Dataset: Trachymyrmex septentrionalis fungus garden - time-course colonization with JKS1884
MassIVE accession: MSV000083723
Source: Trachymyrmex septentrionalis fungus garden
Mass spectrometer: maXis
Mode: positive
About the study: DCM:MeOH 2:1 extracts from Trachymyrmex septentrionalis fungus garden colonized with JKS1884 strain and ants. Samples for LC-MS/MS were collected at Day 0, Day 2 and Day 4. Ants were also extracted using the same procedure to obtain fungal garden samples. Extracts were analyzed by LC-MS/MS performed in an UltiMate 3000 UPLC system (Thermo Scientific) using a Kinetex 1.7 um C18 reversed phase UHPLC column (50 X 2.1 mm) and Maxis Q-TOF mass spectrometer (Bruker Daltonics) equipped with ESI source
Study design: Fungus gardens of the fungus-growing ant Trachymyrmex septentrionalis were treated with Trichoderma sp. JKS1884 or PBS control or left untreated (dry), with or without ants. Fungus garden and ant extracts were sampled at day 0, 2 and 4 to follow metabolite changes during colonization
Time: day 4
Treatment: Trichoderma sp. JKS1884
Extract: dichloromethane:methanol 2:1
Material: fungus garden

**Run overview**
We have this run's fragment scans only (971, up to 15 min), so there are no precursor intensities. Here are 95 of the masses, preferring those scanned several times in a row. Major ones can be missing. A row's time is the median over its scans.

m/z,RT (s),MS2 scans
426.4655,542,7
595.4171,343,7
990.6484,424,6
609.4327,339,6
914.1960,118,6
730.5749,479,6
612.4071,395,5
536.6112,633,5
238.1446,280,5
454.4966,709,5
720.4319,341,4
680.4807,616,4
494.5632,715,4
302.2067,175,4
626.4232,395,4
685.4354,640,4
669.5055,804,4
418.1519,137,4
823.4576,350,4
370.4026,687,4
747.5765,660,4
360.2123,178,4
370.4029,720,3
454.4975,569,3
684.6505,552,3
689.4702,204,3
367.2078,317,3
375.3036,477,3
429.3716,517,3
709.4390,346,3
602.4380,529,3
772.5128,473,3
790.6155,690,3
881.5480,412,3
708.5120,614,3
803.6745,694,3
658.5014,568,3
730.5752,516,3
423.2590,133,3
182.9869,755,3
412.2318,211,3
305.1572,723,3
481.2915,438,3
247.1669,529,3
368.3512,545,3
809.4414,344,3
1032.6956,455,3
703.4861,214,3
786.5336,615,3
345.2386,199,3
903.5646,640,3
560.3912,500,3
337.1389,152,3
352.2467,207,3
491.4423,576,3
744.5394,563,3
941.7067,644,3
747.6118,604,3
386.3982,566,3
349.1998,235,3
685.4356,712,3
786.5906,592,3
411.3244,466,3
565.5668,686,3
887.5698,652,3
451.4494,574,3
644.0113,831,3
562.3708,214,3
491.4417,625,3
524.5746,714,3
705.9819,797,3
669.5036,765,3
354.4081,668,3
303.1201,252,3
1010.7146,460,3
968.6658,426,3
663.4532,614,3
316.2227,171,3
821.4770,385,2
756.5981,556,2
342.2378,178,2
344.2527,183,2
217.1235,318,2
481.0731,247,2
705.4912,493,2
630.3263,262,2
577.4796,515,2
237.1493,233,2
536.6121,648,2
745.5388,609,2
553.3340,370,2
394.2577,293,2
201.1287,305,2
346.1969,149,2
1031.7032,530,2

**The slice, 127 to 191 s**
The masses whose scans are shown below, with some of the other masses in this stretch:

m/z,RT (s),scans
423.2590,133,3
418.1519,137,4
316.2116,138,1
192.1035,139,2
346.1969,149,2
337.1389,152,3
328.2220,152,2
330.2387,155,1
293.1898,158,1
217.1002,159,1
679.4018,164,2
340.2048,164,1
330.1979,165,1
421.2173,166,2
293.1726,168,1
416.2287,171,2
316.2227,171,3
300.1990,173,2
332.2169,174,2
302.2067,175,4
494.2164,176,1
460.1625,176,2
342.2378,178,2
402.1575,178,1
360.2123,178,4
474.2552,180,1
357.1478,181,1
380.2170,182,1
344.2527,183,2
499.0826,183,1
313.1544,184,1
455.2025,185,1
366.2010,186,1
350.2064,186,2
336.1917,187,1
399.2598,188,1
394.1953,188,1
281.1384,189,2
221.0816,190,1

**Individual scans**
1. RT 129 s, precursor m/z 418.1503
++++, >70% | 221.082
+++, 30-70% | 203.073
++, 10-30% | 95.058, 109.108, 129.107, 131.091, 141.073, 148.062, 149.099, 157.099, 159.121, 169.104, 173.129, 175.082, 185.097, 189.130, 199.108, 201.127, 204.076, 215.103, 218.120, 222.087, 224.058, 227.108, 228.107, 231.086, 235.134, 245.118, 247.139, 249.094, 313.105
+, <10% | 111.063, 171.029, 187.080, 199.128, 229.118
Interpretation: No confident formula. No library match.

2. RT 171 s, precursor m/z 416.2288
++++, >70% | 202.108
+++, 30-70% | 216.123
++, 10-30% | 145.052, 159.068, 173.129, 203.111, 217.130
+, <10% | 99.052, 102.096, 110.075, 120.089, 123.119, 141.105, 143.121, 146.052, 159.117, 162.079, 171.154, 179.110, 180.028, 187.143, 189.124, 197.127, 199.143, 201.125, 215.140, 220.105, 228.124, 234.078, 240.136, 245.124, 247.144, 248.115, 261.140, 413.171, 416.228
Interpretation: C20H34NO8+; most likely C20H33NO8 as [M+H]+. No structure assigned. A better scan would help confirm this.
Structure candidates for C20H33NO8 [M+H]+, most likely first:
- COC(=O)CCC(=O)OCCN1C(C)(C)CC(OC(=O)CCC(=O)O)CC1(C)C (in silico) (16%)
- other (84%)
Assigned peaks:
- m/z 145.052 C9H7NO+•
- m/z 159.068 C10H9NO+•
- m/z 202.108 C9H16NO4+
- m/z 216.123 C10H18NO4+
- m/z 228.124 C11H18NO4+ (loss of C9H16O4)
- m/z 248.115 C10H18NO6+ (loss of C10H16O2)
- m/z 416.228 C20H34NO8+ (precursor)

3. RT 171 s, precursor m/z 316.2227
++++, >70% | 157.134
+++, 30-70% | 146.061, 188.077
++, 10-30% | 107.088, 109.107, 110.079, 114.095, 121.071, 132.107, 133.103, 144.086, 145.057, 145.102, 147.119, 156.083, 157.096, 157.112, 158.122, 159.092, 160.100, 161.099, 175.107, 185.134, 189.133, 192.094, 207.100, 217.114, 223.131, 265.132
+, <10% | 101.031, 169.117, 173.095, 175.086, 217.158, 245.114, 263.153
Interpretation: No confident formula. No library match.

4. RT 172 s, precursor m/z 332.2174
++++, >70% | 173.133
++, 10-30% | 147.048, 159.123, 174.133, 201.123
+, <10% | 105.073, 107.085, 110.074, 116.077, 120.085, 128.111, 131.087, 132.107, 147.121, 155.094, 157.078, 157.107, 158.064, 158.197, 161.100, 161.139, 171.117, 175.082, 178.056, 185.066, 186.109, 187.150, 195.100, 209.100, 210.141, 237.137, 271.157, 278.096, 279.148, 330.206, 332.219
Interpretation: Tentative composition C15H30N3O5+.
Structure candidates for C15H29N3O5 [M+H]+, most likely first:
- Ser-Ile-Ile, CCC(C)C(NC(=O)C(NC(=O)C(N)CO)C(C)CC)C(=O)O (14%)
- Thr-Val-Ile, CCC(C)C(NC(=O)C(NC(=O)C(N)C(C)O)C(C)C)C(=O)O (11%)
- Thr-Val-Leu, CC(C)CC(NC(=O)C(NC(=O)C(N)C(C)O)C(C)C)C(=O)O (9%)
- Ser-Leu-Leu, CC(C)CC(NC(=O)C(CC(C)C)NC(=O)C(N)CO)C(=O)O (8%)
- Ser-Ile-Leu, CCC(C)C(NC(=O)C(N)CO)C(=O)NC(CC(C)C)C(=O)O (6%)
- other (52%)
Assigned peaks:
- m/z 157.078 C10H9N2+
- m/z 171.117 C13H15+
- m/z 173.133 C13H17+
- m/z 187.150 C14H19+
- m/z 201.123 C9H17N2O3+ (loss of C6H13NO2)
- m/z 271.157 C14H23O5+ (loss of CH7N3)
- m/z 332.219 C15H30N3O5+ (precursor)

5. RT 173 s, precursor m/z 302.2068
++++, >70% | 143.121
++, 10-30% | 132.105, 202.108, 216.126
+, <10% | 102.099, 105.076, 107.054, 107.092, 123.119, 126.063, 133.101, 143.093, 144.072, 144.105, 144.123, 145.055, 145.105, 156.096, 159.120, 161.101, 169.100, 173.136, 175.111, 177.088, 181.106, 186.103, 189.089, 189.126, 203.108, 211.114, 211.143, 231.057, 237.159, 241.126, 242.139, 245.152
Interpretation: C14H28N3O4+; most likely C14H27N3O4 as [M+H]+. No structure assigned. Some main peaks are unassigned, so the spectrum may be mixed.

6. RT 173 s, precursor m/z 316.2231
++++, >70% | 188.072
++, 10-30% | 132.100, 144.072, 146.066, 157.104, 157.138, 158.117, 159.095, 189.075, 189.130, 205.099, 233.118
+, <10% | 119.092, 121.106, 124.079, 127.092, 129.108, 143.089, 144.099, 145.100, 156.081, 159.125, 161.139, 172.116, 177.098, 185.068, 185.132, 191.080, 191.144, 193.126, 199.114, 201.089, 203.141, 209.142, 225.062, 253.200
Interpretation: Tentative composition C15H30N3O4+. This spectrum alone may not be enough to confirm it. Some main peaks are unassigned, so the spectrum may be mixed.

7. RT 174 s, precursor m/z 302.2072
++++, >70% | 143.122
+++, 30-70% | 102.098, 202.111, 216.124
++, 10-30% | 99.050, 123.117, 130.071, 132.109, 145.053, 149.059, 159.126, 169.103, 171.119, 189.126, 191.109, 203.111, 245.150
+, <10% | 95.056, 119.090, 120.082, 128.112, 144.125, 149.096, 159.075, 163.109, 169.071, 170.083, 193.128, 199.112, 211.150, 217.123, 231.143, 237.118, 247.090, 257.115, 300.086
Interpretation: Tentative composition C14H28N3O4+. A better scan would help confirm this. Some main peaks are unassigned, so the spectrum may be mixed.

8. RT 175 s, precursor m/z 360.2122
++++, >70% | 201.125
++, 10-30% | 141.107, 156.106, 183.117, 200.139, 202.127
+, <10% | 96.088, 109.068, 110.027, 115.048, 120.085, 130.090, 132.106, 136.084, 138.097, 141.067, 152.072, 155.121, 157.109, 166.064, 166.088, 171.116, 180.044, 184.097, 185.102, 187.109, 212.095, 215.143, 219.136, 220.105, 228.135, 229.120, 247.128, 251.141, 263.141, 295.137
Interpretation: C16H30N3O6+; most likely C16H29N3O6 as [M+H]+. No structure assigned.
Assigned peaks:
- m/z 183.117 C14H15+
- m/z 184.097 C9H14NO3+ (loss of C7H16N2O3)
- m/z 187.109 C8H15N2O3+ (loss of C8H15NO3)
- m/z 200.139 C9H18N3O2+ (loss of C7H12O4)
- m/z 201.125 C9H17N2O3+ (loss of C7H13NO3)
- m/z 228.135 C10H18N3O3+ (loss of C6H12O3)
- m/z 263.141 C14H19N2O3+

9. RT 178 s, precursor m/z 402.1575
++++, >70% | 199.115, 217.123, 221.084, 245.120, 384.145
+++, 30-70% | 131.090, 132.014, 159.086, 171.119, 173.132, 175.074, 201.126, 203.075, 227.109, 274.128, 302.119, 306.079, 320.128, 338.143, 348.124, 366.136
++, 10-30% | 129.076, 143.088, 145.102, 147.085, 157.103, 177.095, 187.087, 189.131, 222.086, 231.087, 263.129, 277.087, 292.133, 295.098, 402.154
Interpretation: C18H28NO7S+; most likely C18H27NO7S as [M+H]+. No structure assigned.
Assigned peaks:
- m/z 131.090 C7H15S+
- m/z 145.102 C11H13+
- m/z 147.085 C7H15OS+
- m/z 159.086 C8H15OS+
- m/z 171.119 C13H15+
- m/z 173.132 C13H17+
- m/z 177.095 C8H17O2S+
- m/z 189.131 C10H21OS+
- m/z 203.075 C9H15O3S+ (loss of C9H13NO4)
- m/z 217.123 C14H17O2+ (loss of C4H11NO5S)
- m/z 221.084 C15H11NO+•
- m/z 227.109 C15H15O2+
- m/z 231.087 C10H15O6+ (loss of C8H13NOS)
- m/z 245.120 C15H17O3+
- m/z 263.129 C15H19O4+ (loss of C3H9NO3S)
- m/z 274.128 C16H20NOS+
- m/z 292.133 C16H20O5+•
- m/z 302.119 C14H22O5S+•
- m/z 306.079 C15H16NO4S+
- m/z 320.128 C17H20O6+•
- m/z 338.143 C17H24NO4S+ (loss of CH2O2 + H2O)
- m/z 348.124 C15H24O7S+•
- m/z 366.136 C18H24NO5S+ (loss of 2 H2O)

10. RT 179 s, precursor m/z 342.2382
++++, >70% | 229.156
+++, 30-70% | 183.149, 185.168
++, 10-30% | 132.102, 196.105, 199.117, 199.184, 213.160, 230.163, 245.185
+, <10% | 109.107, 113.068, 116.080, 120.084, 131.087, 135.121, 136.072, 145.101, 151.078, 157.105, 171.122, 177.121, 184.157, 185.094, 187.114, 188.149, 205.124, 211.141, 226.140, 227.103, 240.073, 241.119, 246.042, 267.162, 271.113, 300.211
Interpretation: C17H32N3O4+; most likely C17H31N3O4 as [M+H]+. No structure assigned.
Structure candidates for C17H31N3O4 [M+H]+, most likely first:
- diprotin A, CCC(C)C(N)C(=O)N1CCCC1C(=O)NC(C(=O)O)C(C)CC (15%)
- Pro-Ile-Ile, CCC(C)C(NC(=O)C(NC(=O)C1CCCN1)C(C)CC)C(=O)O (8%)
- Leu-Pro-Ile, CCC(C)C(NC(=O)C1CCCN1C(=O)C(N)CC(C)C)C(=O)O (4%)
- other (73%)
Assigned peaks:
- m/z 132.102 C6H14NO2+
- m/z 136.072 C3H10N3O3+
- m/z 183.149 C10H19N2O+ (loss of C7H13NO3)
- m/z 187.114 C13H15O+
- m/z 213.160 C11H21N2O2+ (loss of C6H11NO2)
- m/z 227.103 C10H15N2O4+ (loss of C7H17N)
- m/z 229.156 C11H21N2O3+ (loss of C6H11NO)
- m/z 241.119 C11H17N2O4+ (loss of C6H15N)
- m/z 267.162 C15H23O4+ (loss of C2H9N3)

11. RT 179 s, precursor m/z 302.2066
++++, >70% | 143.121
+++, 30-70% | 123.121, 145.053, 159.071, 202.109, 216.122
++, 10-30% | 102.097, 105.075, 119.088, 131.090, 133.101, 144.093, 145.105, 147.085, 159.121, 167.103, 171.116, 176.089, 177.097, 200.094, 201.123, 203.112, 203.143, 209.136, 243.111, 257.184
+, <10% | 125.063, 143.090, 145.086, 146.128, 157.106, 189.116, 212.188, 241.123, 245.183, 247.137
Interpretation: Tentative composition C14H28N3O4+. A better scan would help confirm this.

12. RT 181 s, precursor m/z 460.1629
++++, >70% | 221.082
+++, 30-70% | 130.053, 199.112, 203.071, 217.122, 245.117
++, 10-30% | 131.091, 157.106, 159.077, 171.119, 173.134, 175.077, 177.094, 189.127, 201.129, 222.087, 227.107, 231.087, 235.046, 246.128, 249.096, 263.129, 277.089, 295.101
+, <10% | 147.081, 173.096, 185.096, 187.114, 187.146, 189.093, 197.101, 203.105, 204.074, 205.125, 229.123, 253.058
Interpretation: Tentative composition C20H30NO9S+.
Assigned peaks:
- m/z 147.081 C10H11O+
- m/z 157.106 C9H17S+
- m/z 171.119 C13H15+
- m/z 173.096 C12H13O+
- m/z 173.134 C13H17+
- m/z 175.077 C11H11O2+
- m/z 185.096 C13H13O+
- m/z 189.093 C12H13O2+
- m/z 189.127 C13H17O+
- m/z 197.101 C11H17OS+
- m/z 199.112 C14H15O+
- m/z 201.129 C14H17O+
- m/z 203.071 C12H11O3+
- m/z 217.122 C14H17O2+
- m/z 221.082 C12H13O4+
- m/z 227.107 C15H15O2+
- m/z 229.123 C15H17O2+
- m/z 231.087 C10H15O6+
- m/z 235.046 C8H11O8+
- m/z 246.128 C18H16N+
- m/z 249.096 C14H17O2S+
- m/z 253.058 C8H13O9+
- m/z 263.129 C15H19O4+ (loss of C5H11NO5S)
- m/z 277.089 C18H13O3+
- m/z 295.101 C15H19O4S+ (loss of C5H11NO5)

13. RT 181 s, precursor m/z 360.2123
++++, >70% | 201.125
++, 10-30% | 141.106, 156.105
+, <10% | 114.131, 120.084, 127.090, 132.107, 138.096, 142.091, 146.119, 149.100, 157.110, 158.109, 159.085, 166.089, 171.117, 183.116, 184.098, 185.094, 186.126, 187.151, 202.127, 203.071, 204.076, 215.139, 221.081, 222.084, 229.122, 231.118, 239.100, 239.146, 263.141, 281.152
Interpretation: C16H30N3O6+; most likely C16H29N3O6 as [M+H]+. No structure assigned.
Assigned peaks:
- m/z 146.119 C7H16NO2+
- m/z 184.098 C9H14NO3+ (loss of C7H16N2O3)
- m/z 201.125 C9H17N2O3+ (loss of C7H13NO3)

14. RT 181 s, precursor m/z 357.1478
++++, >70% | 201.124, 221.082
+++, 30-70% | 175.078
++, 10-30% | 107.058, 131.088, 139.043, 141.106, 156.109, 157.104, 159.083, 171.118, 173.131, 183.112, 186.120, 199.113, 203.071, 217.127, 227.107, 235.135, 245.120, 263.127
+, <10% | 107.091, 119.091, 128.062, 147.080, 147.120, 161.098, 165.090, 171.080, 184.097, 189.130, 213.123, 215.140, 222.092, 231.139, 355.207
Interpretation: Low-mass fragments fit 171.118 C13H15+. No confident formula. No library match.

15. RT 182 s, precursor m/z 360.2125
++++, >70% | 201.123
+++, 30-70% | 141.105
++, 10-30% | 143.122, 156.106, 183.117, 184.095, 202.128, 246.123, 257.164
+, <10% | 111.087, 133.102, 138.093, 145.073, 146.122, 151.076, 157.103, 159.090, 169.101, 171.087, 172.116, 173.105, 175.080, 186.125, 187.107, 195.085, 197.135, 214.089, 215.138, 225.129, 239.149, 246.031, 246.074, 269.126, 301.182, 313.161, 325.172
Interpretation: Tentative composition C16H30N3O6+. A better scan would help confirm this.
Assigned peaks:
- m/z 133.102 C10H13+
- m/z 138.093 C8H12NO+
- m/z 151.076 C9H11O2+
- m/z 157.103 C12H13+
- m/z 183.117 C14H15+
- m/z 184.095 C4H14N3O5+ (loss of C12H16O)
- m/z 186.125 C8H16N3O2+ (loss of C8H14O4)
- m/z 197.135 C15H17+
- m/z 201.123 C9H17N2O3+ (loss of C7H13NO3)
- m/z 214.089 C13H12NO2+
- m/z 239.149 C10H23O6+ (loss of C6H7N3)
- m/z 246.074 C8H12N3O6+ (loss of C8H18)

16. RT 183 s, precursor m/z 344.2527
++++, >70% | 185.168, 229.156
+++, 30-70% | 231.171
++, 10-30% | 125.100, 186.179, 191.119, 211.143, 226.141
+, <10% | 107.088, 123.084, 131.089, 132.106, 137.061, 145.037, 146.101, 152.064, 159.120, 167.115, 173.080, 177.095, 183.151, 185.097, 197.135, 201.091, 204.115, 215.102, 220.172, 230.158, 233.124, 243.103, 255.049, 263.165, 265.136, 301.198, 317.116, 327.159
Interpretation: Tentative composition C17H34N3O4+. A better scan would help confirm this.

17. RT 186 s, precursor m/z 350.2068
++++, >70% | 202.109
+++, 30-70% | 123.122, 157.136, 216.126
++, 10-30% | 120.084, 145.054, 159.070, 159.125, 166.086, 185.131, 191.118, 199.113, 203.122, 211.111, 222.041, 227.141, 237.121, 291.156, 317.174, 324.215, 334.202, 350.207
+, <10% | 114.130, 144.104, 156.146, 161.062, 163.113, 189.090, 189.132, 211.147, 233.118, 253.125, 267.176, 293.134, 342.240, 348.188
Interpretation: Tentative composition C18H28N3O4+. A better scan would help confirm this.
Structure candidates for C18H27N3O4 [M+H]+, most likely first:
- Ala-Phe-Leu, CC(C)CC(NC(=O)C(Cc1ccccc1)NC(=O)C(C)N)C(=O)O (9%)
- Ala-Phe-Ile, CCC(C)C(NC(=O)C(Cc1ccccc1)NC(=O)C(C)N)C(=O)O (5%)
- other (86%)
Assigned peaks:
- m/z 144.104 C7H14NO2+
- m/z 145.054 C9H7NO+•
- m/z 159.070 C10H9NO+•
- m/z 163.113 C11H15O+ (loss of C7H13N3O3)
- m/z 166.086 C9H12NO2+ (loss of C9H16N2O2)
- m/z 191.118 C11H15N2O+ (loss of C7H13NO3)
- m/z 199.113 C14H15O+ (loss of C4H13N3O3)
- m/z 202.109 C9H16NO4+ (loss of C9H12N2)
- m/z 216.126 C13H16N2O+•
- m/z 227.141 C11H19N2O3+ (loss of C7H9NO)
- m/z 233.118 C14H17O3+ (loss of C4H11N3O)
- m/z 253.125 C17H17O2+
- m/z 317.174 C17H23N3O3+•
- m/z 350.207 C18H28N3O4+ (precursor)

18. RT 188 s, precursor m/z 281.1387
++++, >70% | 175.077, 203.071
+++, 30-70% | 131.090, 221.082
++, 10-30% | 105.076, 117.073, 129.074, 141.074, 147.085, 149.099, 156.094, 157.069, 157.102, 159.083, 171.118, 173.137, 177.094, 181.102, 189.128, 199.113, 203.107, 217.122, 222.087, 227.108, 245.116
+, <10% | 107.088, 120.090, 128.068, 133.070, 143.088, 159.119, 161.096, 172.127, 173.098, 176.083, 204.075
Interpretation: C15H21O5+; most likely C15H20O5 as [M+H]+. No structure assigned. Likely class: Prenol lipids.
Structure candidates for C15H20O5 [M+H]+, most likely first:
- Koningic acid, CC(C)C1CCC2(CO2)C2C(=O)OCC(C(=O)O)=CC12 (15%)
- CC(C)C1CCC2=C(C(=O)OC2)C1C=C(CO)C(=O)O (12%)
- other (73%)
Assigned peaks:
- m/z 156.094 C12H12+•
- m/z 157.102 C12H13+ (loss of C3H8O5)
- m/z 161.096 C11H13O+ (loss of C4H8O4)
- m/z 171.118 C13H15+ (loss of C2H6O5)
- m/z 175.077 C11H11O2+ (loss of C4H10O3)
- m/z 181.102 C14H13+
- m/z 189.128 C13H17O+ (loss of C2H4O4)
- m/z 199.113 C14H15O+
- m/z 203.071 C12H11O3+
- m/z 203.107 C13H15O2+ (loss of C2H6O3)
- m/z 221.082 C12H13O4+ (loss of C3H8O)
- m/z 227.108 C15H15O2+ (loss of 3 H2O)

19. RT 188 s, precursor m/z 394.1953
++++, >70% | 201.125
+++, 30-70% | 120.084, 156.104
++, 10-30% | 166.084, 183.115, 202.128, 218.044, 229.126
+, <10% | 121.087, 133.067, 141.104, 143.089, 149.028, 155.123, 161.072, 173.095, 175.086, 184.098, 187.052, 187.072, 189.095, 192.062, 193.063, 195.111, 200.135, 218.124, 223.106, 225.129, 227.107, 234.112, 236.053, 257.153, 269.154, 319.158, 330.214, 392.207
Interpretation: [M+H]+ of C19H27N3O6; a weak lead is Glu-Val-Phe, CC(C)C(NC(=O)C(N)CCC(=O)O)C(=O)NC(Cc1ccccc1)C(=O)O or something close to it.
Structure candidates for C19H27N3O6 [M+H]+, most likely first:
- Glu-Val-Phe, CC(C)C(NC(=O)C(N)CCC(=O)O)C(=O)NC(Cc1ccccc1)C(=O)O (8%)
- Asp-Leu-Phe, CC(C)CC(NC(=O)C(N)CC(=O)O)C(=O)NC(Cc1ccccc1)C(=O)O (4%)
- Asp-Ile-Phe, CCC(C)C(NC(=O)C(N)CC(=O)O)C(=O)NC(Cc1ccccc1)C(=O)O (3%)
- other (85%)
Assigned peaks:
- m/z 141.104 C7H13N2O+
- m/z 161.072 C9H9N2O+
- m/z 184.098 C9H14NO3+
- m/z 187.052 C10H7N2O2+
- m/z 187.072 C7H11N2O4+
- m/z 192.062 C5H10N3O5+
- m/z 201.125 C9H17N2O3+ (loss of C10H11NO3)
- m/z 218.044 C11H8NO4+ (loss of C8H20N2O2)
- m/z 225.129 C16H17O+ (loss of C3H11N3O5)
- m/z 227.107 C15H15O2+ (loss of C4H13N3O4)
- m/z 257.153 C12H21N2O4+ (loss of C7H7NO2)
- m/z 319.158 C18H23O5+ (loss of CH5N3O)

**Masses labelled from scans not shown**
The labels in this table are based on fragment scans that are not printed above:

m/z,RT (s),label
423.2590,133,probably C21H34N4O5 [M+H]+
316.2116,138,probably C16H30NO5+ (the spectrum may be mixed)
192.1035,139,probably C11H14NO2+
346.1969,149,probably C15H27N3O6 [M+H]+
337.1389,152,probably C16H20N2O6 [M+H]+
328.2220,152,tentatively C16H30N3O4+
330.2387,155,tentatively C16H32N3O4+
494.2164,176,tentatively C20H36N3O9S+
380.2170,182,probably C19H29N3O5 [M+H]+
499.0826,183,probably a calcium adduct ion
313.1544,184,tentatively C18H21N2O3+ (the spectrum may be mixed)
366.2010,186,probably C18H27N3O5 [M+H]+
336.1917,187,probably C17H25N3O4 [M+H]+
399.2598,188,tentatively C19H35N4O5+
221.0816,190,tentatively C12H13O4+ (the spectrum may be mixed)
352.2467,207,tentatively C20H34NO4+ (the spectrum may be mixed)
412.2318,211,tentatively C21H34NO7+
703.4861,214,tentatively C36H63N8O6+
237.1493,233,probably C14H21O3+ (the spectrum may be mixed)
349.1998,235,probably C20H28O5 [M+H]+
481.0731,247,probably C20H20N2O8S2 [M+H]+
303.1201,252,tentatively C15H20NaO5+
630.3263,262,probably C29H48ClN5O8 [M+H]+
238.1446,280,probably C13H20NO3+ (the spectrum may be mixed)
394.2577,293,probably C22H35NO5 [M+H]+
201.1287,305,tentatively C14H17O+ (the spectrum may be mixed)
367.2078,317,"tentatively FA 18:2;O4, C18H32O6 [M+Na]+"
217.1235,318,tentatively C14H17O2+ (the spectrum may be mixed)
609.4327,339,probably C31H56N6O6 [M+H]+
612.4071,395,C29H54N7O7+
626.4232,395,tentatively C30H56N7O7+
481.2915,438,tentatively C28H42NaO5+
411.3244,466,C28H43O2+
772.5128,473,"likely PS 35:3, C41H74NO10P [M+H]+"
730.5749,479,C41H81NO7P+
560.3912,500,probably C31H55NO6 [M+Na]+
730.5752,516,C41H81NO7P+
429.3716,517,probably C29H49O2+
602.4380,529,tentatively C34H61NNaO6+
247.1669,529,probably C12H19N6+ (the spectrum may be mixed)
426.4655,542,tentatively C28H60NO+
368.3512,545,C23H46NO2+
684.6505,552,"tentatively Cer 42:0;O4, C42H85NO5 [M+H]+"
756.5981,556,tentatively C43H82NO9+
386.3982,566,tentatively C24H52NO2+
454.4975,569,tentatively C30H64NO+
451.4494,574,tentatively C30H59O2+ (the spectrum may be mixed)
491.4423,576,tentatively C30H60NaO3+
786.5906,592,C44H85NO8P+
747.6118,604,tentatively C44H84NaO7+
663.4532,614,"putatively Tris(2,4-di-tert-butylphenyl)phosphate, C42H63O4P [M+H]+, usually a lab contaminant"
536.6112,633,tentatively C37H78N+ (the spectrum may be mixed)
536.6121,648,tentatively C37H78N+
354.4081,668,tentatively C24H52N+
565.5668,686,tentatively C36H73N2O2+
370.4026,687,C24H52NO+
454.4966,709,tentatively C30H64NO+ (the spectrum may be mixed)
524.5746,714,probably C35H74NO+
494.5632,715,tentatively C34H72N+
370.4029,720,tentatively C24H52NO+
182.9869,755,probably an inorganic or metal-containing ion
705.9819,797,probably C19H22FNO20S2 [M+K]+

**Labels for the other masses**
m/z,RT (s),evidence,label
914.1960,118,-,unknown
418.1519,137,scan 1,unknown
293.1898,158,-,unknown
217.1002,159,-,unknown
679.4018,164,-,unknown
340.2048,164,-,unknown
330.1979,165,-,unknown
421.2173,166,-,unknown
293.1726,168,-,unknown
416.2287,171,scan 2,probably C20H33NO8 [M+H]+
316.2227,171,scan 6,tentatively C15H30N3O4+ (the spectrum may be mixed)
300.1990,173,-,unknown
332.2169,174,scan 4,tentatively C15H30N3O5+
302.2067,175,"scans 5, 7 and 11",probably C14H27N3O4 [M+H]+ (the spectrum may be mixed)
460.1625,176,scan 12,tentatively C20H30NO9S+
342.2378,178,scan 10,probably C17H31N3O4 [M+H]+
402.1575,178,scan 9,probably C18H27NO7S [M+H]+
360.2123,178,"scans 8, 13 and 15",probably C16H29N3O6 [M+H]+
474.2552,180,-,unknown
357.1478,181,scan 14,unknown
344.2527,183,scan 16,tentatively C17H34N3O4+
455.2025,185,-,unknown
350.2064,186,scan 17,tentatively C18H28N3O4+
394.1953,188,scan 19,"tentatively Glu-Val-Phe or an isomer, C19H27N3O6 [M+H]+"
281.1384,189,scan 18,probably C15H20O5 [M+H]+
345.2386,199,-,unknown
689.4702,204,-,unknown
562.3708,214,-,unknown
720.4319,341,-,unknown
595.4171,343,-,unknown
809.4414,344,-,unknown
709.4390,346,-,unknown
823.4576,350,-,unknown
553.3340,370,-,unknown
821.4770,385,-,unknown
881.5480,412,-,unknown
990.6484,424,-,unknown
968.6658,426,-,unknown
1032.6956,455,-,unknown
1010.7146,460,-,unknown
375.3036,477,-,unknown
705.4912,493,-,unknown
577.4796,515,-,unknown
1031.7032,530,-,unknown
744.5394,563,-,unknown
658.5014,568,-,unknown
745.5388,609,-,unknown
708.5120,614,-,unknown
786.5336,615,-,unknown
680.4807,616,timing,"probably [M+NH4]+ of the molecule that gives 663.4532 (putatively Tris(2,4-di-tert-butylphenyl)phosphate), usually a lab contaminant"
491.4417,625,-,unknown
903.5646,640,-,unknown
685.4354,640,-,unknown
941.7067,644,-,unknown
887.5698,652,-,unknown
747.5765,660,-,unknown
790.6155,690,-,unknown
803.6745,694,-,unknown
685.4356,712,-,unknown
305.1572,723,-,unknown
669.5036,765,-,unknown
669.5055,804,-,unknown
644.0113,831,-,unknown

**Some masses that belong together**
- At 614 s, 2 masses probably come from one molecule, putatively Tris(2,4-di-tert-butylphenyl)phosphate (C42H63O4P), usually a lab contaminant: 663.4532 [M+H]+ and 680.4807 [M+NH4]+.